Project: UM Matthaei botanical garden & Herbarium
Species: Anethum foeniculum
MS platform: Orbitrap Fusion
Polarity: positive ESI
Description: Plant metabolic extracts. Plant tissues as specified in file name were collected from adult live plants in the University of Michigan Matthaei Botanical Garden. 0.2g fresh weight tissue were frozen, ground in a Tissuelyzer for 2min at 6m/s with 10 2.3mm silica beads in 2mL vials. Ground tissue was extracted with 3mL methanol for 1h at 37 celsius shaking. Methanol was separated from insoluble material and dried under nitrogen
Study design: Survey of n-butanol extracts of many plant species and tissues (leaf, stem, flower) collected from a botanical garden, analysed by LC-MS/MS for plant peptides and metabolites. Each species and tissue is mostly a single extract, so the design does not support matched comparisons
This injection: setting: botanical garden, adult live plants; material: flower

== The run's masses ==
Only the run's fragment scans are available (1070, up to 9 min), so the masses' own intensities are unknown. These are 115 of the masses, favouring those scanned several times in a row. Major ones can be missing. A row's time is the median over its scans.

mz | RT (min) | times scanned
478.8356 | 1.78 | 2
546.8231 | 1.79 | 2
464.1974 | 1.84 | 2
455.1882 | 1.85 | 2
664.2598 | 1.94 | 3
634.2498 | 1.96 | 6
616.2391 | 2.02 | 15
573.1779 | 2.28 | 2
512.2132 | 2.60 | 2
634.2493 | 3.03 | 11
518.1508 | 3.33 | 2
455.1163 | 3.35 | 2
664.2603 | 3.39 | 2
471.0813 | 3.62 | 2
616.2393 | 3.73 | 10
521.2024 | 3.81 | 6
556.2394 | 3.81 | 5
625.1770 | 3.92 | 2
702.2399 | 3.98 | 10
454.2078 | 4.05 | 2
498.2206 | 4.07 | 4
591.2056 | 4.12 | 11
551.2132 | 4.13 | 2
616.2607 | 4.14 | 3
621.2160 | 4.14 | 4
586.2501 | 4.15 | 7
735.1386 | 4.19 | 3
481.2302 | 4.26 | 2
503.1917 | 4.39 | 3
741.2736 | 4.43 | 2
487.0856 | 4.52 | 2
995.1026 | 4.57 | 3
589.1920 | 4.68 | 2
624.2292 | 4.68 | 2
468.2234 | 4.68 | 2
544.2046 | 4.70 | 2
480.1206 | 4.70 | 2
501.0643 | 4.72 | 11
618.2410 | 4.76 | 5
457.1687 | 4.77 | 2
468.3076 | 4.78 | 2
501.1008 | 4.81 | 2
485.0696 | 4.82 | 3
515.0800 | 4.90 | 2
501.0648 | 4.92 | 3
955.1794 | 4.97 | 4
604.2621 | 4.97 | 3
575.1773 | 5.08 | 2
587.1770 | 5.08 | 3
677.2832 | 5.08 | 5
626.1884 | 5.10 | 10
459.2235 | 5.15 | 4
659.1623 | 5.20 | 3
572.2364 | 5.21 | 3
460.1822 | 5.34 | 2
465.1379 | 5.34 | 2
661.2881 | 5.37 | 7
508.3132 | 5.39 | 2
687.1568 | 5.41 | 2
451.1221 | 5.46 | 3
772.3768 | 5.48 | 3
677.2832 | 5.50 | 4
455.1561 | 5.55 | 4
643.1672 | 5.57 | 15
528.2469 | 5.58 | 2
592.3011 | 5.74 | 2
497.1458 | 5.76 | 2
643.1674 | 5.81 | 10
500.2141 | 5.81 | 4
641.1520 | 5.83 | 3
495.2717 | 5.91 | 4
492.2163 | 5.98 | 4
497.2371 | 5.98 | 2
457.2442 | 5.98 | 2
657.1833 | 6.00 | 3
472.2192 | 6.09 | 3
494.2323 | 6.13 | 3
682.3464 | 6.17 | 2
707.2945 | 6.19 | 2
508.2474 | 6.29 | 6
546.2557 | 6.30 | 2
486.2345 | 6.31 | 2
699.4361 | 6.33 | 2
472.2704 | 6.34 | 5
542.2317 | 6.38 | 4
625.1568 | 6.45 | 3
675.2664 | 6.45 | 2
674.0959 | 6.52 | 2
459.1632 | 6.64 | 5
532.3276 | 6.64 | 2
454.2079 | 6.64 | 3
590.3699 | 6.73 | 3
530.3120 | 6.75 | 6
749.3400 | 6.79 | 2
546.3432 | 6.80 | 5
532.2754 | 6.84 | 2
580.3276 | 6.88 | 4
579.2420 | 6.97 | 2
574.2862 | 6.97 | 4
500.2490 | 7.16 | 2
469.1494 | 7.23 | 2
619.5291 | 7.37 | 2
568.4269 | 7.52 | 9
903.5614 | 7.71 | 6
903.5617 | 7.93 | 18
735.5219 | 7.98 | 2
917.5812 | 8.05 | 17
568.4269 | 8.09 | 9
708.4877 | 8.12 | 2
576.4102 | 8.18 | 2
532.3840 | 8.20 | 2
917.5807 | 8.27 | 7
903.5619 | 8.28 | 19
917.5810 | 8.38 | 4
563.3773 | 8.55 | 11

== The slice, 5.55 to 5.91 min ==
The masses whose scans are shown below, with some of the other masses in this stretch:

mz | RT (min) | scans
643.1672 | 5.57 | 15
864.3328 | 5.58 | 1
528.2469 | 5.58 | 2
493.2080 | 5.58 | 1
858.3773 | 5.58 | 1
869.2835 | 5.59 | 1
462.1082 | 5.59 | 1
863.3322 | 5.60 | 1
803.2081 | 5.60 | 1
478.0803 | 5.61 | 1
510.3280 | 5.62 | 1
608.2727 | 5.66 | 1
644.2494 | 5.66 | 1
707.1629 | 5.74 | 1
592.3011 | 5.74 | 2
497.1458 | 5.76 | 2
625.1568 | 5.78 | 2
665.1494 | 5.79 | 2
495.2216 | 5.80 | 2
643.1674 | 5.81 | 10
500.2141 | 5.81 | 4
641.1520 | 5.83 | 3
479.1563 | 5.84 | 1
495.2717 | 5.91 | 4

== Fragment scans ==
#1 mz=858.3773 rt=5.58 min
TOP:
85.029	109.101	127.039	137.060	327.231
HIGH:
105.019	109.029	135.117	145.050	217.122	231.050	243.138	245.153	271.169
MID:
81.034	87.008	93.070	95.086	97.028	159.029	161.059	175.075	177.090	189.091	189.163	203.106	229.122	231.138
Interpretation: Fragments with one fitting formula: 135.117 C10H15+, 109.101 C8H13+, 109.029 C6H5O2+, 105.019 C3H5O4+, 97.028 C5H5O2+, 95.086 C7H11+, 93.070 C7H9+, 87.008 C3H3O3+, 85.029 C4H5O2+, 81.034 C5H5O+.

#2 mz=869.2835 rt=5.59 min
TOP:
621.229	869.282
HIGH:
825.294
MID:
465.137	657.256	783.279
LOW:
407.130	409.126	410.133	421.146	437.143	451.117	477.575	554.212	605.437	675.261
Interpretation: Ion C41H50NaO19+, likely [M+Na]+ of C41H50O19; structure open. Another ion of the same compound would help confirm this.
Peak formulas, by exact mass:
- 621.229 C32H38NaO11+
- 675.261 C32H44NaO14+
- 825.294 C40H50NaO17+ (loss of CO2)
- 869.282 precursor

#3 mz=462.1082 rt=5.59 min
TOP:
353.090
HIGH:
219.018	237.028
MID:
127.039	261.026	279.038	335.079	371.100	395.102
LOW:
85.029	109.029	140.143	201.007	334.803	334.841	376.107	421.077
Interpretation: Candidate ion formulas, none certain: C18H24NO11S+ 0.26. Fragments with one fitting formula: 85.029 C4H5O2+.

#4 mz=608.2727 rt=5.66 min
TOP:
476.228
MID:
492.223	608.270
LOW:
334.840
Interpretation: Candidate ion formulas, none certain: C27H46NO12S+ 0.77. Under C27H46NO12S+: assigned ions: 492.223 C25H34NO9+, 476.228 C25H34NO8+.

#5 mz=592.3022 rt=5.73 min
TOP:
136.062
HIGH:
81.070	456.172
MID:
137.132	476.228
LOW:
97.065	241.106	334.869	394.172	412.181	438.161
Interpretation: Fragments with one fitting formula: 137.132 C10H17+, 81.070 C6H9+.

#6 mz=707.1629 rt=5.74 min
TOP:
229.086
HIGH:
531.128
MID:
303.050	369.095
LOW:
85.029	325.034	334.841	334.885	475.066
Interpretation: Candidate ion formulas, none certain: C35H31O16+ 0.41.

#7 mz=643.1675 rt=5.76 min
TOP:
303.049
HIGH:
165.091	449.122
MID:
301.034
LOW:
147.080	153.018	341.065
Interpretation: Ion C31H31O15+, likely [M+H]+ of C31H30O15; structure open.
Peak formulas, by exact mass:
- 147.080 C10H11O+
- 153.018 C7H5O4+
- 165.091 C10H13O2+
- 301.034 C15H9O7+
- 303.049 C15H11O7+
- 341.065 C18H13O7+
- 449.122 C25H21O8+

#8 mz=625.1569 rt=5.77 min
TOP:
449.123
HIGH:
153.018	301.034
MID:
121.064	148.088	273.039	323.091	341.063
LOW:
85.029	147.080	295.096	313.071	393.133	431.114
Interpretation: Appears at about the same time as scan 7, and the two masses fit one molecule, C31H30O15, as [M+H]+ there and [M+H-H2O]+ here. That would make the ion C31H29O14+.
Peak formulas, by exact mass:
- 85.029 C4H5O2+
- 121.064 C8H9O+
- 147.080 C10H11O+
- 148.088 C10H12O+•
- 153.018 C7H5O4+
- 273.039 C14H9O6+
- 295.096 C18H15O4+
- 301.034 C15H9O7+
- 313.071 C17H13O6+
- 323.091 C19H15O5+
- 393.133 C23H21O6+
- 431.114 C25H19O7+
- 449.123 C25H21O8+
Possible structures for C31H28O14 [M+H]+ (probability):
- COc1cc(C=CC(=O)OC2C(c3c(O)cc4oc(-c5ccc(O)c(O)c5)cc(=O)c4c3O)OC(CO)C(O)C2O)ccc1O: 0.10
- something else: 0.90

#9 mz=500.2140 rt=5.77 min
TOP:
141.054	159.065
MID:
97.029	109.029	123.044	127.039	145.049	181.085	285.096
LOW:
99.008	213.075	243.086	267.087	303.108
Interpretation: Tentative composition C23H34NO11+. A better scan would help confirm this.
Peak formulas, by exact mass:
- 97.029 C5H5O2+
- 99.008 C4H3O3+
- 109.029 C6H5O2+
- 123.044 C7H7O2+
- 127.039 C6H7O3+
- 141.054 C7H9O3+
- 145.049 C6H9O4+
- 159.065 C7H11O4+
- 181.085 C10H13O3+
- 213.075 C10H13O5+
- 243.086 C11H15O6+
- 267.087 C13H15O6+
- 285.096 C13H17O7+
- 303.108 C13H19O8+

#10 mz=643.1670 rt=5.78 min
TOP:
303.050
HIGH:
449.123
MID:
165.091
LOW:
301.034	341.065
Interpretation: Ion C31H31O15+, likely [M+H]+ of C31H30O15; structure open.
Peak formulas, by exact mass:
- 165.091 C10H13O2+
- 301.034 C15H9O7+
- 303.050 C15H11O7+
- 341.065 C18H13O7+
- 449.123 C25H21O8+

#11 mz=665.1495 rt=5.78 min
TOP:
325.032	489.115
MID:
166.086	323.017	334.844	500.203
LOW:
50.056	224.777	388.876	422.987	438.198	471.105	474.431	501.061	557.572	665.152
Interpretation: Comes out with scan 7, and together they fit one molecule, C31H30O15, as [M+H]+ there and [M+Na]+ here. That would make the ion C31H30NaO15+.
Peak formulas, by exact mass:
- 323.017 C15H8NaO7+
- 325.032 C15H10NaO7+
- 471.105 C25H20NaO8+
- 489.115 C25H22NaO9+
- 665.152 precursor

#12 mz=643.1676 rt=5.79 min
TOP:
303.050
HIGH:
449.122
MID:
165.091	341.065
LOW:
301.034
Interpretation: Ion C31H31O15+, likely [M+H]+ of C31H30O15; structure open.
Peak formulas, by exact mass:
- 165.091 C10H13O2+
- 301.034 C15H9O7+
- 303.050 C15H11O7+
- 341.065 C18H13O7+
- 449.122 C25H21O8+

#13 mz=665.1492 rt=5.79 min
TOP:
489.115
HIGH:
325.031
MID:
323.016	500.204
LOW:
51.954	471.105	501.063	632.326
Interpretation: Comes out with scan 7, and the two masses fit one molecule, C31H30O15, as [M+H]+ there and [M+Na]+ here. So this ion is probably C31H30NaO15+.
Peak formulas, by exact mass:
- 323.016 C15H8NaO7+
- 325.031 C15H10NaO7+
- 489.115 C25H22NaO9+
- 501.063 C21H18NaO13+

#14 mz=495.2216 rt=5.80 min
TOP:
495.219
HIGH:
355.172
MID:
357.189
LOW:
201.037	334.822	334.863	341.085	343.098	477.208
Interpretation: Ion C23H36NaO10+, likely [M+Na]+ of C23H36O10; structure open.
Peak formulas, by exact mass:
- 201.037 C6H10NaO6+
- 341.085 C13H18NaO9+
- 355.172 C16H28NaO7+
- 357.189 C16H30NaO7+
- 477.208 C23H34NaO9+ (loss of H2O)
- 495.219 precursor

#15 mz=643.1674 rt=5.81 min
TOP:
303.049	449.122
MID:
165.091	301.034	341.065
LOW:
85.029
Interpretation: Ion C31H31O15+, likely [M+H]+ of C31H30O15; structure open.
Peak formulas, by exact mass:
- 85.029 C4H5O2+
- 165.091 C10H13O2+
- 301.034 C15H9O7+
- 303.049 C15H11O7+
- 341.065 C18H13O7+
- 449.122 C25H21O8+

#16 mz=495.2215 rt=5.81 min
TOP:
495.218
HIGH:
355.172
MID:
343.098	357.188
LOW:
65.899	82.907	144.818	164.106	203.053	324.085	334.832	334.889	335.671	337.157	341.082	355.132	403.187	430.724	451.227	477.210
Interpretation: Tentative composition C23H36NaO10+. A better scan would help confirm this.
Peak formulas, by exact mass:
- 203.053 C6H12NaO6+
- 355.172 C16H28NaO7+
- 357.188 C16H30NaO7+
- 477.210 C23H34NaO9+ (loss of H2O)
- 495.218 precursor

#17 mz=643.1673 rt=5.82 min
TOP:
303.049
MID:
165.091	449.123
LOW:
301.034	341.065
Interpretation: Ion C31H31O15+, likely [M+H]+ of C31H30O15; structure open.
Peak formulas, by exact mass:
- 165.091 C10H13O2+
- 301.034 C15H9O7+
- 303.049 C15H11O7+
- 341.065 C18H13O7+
- 449.123 C25H21O8+

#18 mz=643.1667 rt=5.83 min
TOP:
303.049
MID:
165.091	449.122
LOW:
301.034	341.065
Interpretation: Ion C31H31O15+, likely [M+H]+ of C31H30O15; structure open.
Peak formulas, by exact mass:
- 165.091 C10H13O2+
- 301.034 C15H9O7+
- 303.049 C15H11O7+
- 341.065 C18H13O7+
- 449.122 C25H21O8+

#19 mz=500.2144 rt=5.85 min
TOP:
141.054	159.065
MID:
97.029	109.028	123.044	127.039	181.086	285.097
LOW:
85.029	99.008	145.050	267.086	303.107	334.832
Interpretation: Tentative composition C23H34NO11+. A better scan would help confirm this.
Peak formulas, by exact mass:
- 85.029 C4H5O2+
- 97.029 C5H5O2+
- 99.008 C4H3O3+
- 109.028 C6H5O2+
- 123.044 C7H7O2+
- 127.039 C6H7O3+
- 141.054 C7H9O3+
- 145.050 C6H9O4+
- 159.065 C7H11O4+
- 181.086 C10H13O3+
- 267.086 C13H15O6+
- 285.097 C13H17O7+
- 303.107 C13H19O8+

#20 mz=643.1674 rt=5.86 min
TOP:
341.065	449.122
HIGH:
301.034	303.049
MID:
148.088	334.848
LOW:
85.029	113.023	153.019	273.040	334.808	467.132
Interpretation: Ion C31H31O15+, likely [M+H]+ of C31H30O15; structure open.
Peak formulas, by exact mass:
- 85.029 C4H5O2+
- 113.023 C5H5O3+
- 148.088 C10H12O+•
- 153.019 C7H5O4+
- 273.040 C14H9O6+
- 301.034 C15H9O7+
- 303.049 C15H11O7+
- 341.065 C18H13O7+
- 449.122 C25H21O8+
- 467.132 C25H23O9+

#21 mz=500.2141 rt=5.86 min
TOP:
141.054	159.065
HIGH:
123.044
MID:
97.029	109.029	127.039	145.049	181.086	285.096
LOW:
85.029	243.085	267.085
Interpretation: Tentative composition C23H34NO11+. A better scan would help confirm this.
Peak formulas, by exact mass:
- 85.029 C4H5O2+
- 97.029 C5H5O2+
- 109.029 C6H5O2+
- 123.044 C7H7O2+
- 127.039 C6H7O3+
- 141.054 C7H9O3+
- 145.049 C6H9O4+
- 159.065 C7H11O4+
- 181.086 C10H13O3+
- 243.085 C11H15O6+
- 267.085 C13H15O6+
- 285.096 C13H17O7+

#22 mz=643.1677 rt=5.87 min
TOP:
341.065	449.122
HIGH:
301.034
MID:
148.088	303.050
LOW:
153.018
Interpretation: Ion C31H31O15+, likely [M+H]+ of C31H30O15; structure open.
Peak formulas, by exact mass:
- 148.088 C10H12O+•
- 153.018 C7H5O4+
- 301.034 C15H9O7+
- 303.050 C15H11O7+
- 341.065 C18H13O7+
- 449.122 C25H21O8+

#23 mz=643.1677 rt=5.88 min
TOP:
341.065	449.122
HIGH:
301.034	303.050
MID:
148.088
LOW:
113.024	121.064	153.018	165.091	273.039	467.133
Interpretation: Ion C31H31O15+, likely [M+H]+ of C31H30O15; structure open.
Peak formulas, by exact mass:
- 113.024 C5H5O3+
- 121.064 C8H9O+
- 148.088 C10H12O+•
- 153.018 C7H5O4+
- 165.091 C10H13O2+
- 273.039 C14H9O6+
- 301.034 C15H9O7+
- 303.050 C15H11O7+
- 341.065 C18H13O7+
- 449.122 C25H21O8+
- 467.133 C25H23O9+

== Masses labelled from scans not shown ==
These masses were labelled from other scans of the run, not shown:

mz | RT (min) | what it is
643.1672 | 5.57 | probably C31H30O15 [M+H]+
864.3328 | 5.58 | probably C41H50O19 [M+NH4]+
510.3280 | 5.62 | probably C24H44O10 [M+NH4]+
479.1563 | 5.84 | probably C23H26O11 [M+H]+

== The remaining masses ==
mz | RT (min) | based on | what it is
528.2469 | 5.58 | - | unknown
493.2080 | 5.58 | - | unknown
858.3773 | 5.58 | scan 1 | unknown
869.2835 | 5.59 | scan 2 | probably C41H50O19 [M+Na]+
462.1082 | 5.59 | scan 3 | unknown
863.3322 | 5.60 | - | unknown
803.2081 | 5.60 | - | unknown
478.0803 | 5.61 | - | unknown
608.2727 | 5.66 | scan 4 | unknown
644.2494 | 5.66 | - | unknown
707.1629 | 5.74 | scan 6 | unknown
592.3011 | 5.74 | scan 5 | unknown
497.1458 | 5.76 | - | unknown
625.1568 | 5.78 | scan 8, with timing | probably [M+H-H2O]+ of the molecule that gives 643.1674 (C31H30O15)
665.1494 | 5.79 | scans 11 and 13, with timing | probably [M+Na]+ of the molecule that gives 643.1674 (C31H30O15)
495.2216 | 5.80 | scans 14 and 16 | probably C23H36O10 [M+Na]+
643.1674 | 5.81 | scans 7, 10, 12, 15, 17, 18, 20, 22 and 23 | probably C31H30O15 [M+H]+
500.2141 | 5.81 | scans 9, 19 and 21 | tentatively C23H34NO11+
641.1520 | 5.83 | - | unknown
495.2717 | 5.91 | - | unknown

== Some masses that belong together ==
- At 5.81 min, 3 masses probably come from one molecule, C31H30O15: 643.1674 [M+H]+, 665.1494 [M+Na]+ and 625.1568 [M+H-H2O]+.